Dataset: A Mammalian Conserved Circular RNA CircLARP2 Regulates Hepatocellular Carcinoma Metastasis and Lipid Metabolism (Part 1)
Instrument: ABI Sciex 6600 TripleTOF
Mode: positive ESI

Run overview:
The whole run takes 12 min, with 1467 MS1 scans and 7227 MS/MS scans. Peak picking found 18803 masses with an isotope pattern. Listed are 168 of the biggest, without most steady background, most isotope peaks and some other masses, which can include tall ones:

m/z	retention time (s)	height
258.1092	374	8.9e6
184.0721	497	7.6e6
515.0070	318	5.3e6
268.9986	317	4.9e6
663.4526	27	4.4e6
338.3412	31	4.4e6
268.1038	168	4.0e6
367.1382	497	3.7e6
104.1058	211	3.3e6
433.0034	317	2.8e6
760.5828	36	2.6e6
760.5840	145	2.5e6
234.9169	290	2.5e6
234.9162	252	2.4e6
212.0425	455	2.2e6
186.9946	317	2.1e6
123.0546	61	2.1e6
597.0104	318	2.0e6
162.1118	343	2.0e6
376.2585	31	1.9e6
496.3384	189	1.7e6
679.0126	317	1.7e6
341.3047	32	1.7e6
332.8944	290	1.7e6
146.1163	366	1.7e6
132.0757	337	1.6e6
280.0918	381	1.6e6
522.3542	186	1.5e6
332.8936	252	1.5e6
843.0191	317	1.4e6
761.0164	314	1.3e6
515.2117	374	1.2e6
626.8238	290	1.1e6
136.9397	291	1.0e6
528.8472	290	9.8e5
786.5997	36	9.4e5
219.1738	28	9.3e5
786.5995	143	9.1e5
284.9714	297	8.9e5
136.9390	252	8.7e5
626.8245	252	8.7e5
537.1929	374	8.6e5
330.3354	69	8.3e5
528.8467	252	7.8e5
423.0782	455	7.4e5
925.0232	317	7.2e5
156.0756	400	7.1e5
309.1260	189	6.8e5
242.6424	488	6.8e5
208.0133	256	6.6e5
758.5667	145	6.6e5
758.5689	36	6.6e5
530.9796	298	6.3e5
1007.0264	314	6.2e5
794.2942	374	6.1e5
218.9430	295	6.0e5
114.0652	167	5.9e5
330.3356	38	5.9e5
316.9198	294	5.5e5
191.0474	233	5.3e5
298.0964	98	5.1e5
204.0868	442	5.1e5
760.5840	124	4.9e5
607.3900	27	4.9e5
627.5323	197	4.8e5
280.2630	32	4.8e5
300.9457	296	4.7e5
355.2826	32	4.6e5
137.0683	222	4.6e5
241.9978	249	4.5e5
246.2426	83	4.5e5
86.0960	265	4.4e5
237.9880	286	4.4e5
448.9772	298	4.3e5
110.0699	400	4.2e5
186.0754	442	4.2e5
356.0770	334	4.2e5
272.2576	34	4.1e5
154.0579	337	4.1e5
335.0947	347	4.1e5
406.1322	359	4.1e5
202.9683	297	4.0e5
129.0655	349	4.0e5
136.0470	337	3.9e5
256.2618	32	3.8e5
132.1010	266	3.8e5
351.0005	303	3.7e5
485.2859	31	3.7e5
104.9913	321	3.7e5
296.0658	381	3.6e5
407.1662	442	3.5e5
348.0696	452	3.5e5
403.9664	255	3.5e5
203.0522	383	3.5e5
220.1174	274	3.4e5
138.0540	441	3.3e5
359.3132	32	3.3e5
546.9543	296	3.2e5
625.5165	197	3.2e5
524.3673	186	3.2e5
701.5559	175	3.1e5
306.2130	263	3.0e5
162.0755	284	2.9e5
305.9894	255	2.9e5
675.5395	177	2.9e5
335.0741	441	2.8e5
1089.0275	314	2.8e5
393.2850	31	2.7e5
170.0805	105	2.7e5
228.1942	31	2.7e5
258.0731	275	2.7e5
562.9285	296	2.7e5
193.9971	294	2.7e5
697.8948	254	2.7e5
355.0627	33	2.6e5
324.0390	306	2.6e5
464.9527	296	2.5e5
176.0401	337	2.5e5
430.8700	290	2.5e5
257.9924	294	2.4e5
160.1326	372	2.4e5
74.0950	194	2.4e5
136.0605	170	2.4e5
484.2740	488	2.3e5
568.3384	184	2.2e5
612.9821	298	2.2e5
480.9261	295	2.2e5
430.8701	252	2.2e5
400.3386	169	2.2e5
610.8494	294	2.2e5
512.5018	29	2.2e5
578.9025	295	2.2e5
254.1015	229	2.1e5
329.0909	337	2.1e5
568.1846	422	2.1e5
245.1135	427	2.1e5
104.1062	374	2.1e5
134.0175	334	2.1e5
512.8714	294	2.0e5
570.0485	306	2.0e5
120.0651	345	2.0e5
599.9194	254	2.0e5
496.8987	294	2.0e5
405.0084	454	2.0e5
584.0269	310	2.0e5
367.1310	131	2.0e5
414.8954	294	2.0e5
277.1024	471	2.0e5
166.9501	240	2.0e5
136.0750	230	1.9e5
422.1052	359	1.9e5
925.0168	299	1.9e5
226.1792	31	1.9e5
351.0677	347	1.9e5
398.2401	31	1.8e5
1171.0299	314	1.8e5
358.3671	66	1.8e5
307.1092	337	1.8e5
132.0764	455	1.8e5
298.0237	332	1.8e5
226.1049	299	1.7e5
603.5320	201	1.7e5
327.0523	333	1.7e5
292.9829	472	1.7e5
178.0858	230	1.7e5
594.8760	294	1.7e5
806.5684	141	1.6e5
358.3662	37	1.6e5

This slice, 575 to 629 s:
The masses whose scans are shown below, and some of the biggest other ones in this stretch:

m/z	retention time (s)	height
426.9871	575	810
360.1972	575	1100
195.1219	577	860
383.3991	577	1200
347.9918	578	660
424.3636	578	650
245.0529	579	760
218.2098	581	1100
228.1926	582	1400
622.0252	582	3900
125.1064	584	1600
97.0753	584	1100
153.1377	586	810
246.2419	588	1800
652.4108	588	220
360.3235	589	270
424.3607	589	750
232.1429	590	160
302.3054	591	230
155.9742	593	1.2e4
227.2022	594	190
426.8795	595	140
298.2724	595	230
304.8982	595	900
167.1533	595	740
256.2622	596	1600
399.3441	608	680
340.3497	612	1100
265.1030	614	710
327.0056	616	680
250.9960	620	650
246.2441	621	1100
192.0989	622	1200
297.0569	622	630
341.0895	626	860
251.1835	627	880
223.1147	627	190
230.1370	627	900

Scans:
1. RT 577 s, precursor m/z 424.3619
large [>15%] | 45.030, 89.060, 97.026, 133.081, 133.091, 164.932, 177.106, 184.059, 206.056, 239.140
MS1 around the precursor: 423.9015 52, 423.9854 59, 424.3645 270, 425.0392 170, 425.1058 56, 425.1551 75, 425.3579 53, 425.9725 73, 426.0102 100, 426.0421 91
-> Tentative composition C22H50NO6+. A better scan would help confirm this. Much of the strong signal is not assigned to this ion. The spectrum may be mixed.

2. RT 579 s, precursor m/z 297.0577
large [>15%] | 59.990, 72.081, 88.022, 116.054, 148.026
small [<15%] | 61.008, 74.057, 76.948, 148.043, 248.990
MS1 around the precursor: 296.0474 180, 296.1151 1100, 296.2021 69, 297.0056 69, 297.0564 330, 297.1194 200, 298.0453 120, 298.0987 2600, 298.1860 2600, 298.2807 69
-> Tentative composition C9H17N2O5S2+. Confidence 0.87. The spectrum may be mixed.
Peak assignments: m/z 59.990 CH2NS+; m/z 72.081 C4H10N+; m/z 88.022 C3H6NS+; m/z 116.054 C5H10NS+; m/z 148.043 C5H10NO2S+

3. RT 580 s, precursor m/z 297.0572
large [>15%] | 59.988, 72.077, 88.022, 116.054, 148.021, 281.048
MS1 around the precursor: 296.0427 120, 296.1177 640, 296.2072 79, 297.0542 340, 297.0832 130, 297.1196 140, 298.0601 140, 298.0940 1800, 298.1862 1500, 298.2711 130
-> Tentative composition C9H17N2O5S2+. Confidence 0.87.
Peak assignments: m/z 88.022 C3H6NS+; m/z 116.054 C5H10NS+; m/z 148.021 C8H6NS+

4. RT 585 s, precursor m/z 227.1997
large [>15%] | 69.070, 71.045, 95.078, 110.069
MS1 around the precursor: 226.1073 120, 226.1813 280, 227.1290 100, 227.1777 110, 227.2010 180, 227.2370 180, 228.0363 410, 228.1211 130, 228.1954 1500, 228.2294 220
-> Composition C14H27O2+; not identified further. Much of the strong signal is not assigned to this ion. The spectrum may be mixed.

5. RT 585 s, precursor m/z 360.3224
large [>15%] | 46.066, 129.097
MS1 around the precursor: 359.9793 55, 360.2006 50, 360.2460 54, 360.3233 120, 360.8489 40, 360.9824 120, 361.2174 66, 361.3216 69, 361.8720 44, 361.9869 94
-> Tentative composition C22H43NNaO+. This ion alone may not settle the call. Confidence 0.66. The spectrum may be mixed.
Peak assignments: m/z 46.066 C2H8N+

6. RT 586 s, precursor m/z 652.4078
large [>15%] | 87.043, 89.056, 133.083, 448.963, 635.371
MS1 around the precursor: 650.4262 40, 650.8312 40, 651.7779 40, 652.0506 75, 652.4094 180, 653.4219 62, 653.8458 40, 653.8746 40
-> Tentative composition C28H62NO15+. The spectrum may be mixed.

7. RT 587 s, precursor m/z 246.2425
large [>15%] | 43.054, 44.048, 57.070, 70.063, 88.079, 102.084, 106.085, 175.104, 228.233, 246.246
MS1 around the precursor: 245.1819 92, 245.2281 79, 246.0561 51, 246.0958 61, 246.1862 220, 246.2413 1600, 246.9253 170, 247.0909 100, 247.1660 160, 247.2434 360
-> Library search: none. No formula scored well. Losses from the precursor: H2O to 228.233. Low-mass fragments fit 106.085 C4H12NO2+, 57.070 C4H9+, 43.054 C3H7+.

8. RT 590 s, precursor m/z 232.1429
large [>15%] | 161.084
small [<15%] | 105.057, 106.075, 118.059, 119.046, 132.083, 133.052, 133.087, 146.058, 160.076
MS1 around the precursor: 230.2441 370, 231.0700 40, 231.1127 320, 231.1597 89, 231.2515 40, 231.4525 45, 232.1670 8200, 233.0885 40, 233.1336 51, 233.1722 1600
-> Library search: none. Candidate ion formulas, none certain: C13H18N3O+, score 0.17. The spectrum may be mixed.

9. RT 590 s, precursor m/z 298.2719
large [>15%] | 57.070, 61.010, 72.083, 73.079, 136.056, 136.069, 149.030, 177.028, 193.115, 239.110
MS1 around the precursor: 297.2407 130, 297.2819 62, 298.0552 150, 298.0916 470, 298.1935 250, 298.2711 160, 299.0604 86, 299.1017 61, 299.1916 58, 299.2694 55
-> Tentative composition C18H36NO2+. A better scan would help confirm this. Much of the strong signal is not assigned to this ion. The spectrum may be mixed.

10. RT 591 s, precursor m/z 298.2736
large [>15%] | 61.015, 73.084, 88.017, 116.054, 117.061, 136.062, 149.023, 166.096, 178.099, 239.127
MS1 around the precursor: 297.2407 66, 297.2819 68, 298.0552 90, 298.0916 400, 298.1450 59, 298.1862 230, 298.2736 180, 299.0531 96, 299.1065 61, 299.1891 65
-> Tentative composition C18H36NO2+. Much of the strong signal is not assigned to this ion. The spectrum may be mixed.

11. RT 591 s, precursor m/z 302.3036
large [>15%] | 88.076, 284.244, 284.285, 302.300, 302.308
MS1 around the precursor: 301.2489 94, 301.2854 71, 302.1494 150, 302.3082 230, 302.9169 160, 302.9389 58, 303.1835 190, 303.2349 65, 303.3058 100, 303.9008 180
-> Tentative composition C18H40NO2+.

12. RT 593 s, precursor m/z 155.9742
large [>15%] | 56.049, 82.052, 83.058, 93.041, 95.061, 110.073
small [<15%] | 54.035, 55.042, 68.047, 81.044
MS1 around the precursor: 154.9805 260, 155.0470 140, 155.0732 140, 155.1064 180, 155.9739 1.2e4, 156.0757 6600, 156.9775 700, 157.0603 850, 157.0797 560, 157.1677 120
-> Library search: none. No formula scored well.

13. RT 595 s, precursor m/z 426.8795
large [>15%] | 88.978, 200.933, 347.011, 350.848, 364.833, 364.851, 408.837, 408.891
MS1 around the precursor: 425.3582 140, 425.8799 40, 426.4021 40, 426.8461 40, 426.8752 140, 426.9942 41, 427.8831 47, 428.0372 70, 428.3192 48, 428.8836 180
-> Likely inorganic or metal-containing ion. Confidence 0.65.

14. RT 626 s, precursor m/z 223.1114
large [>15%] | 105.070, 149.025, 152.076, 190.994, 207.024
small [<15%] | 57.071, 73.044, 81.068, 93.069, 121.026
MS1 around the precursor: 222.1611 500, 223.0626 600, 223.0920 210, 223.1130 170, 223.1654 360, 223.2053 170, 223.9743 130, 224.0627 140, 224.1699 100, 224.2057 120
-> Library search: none. No formula scored well. Low-mass fragments fit 105.070 C8H9+, 57.071 C4H9+. The spectrum may be mixed.

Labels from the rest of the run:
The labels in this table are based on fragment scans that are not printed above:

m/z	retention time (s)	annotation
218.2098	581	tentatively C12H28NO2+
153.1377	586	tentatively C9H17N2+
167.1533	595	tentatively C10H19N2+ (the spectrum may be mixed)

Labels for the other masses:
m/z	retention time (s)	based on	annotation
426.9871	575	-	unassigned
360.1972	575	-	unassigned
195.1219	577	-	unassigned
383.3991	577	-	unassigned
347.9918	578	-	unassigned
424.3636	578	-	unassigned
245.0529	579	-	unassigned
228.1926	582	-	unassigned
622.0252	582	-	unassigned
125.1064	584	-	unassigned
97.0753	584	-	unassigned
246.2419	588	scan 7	unassigned
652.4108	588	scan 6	tentatively C28H62NO15+ (the spectrum may be mixed)
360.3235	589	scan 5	tentatively C22H43NNaO+ (the spectrum may be mixed)
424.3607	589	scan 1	tentatively C22H50NO6+ (the spectrum may be mixed)
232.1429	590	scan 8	unassigned
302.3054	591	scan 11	tentatively C18H40NO2+
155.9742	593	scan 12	unassigned
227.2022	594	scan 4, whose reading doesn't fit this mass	unassigned
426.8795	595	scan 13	probably an inorganic or metal-containing ion
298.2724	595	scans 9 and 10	tentatively C18H36NO2+ (the spectrum may be mixed)
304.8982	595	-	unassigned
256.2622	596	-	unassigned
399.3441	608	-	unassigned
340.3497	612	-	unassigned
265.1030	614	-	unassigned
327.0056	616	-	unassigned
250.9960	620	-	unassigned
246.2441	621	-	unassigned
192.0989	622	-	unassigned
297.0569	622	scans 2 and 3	tentatively C9H17N2O5S2+ (the spectrum may be mixed)
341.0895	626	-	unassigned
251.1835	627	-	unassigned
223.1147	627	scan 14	unassigned
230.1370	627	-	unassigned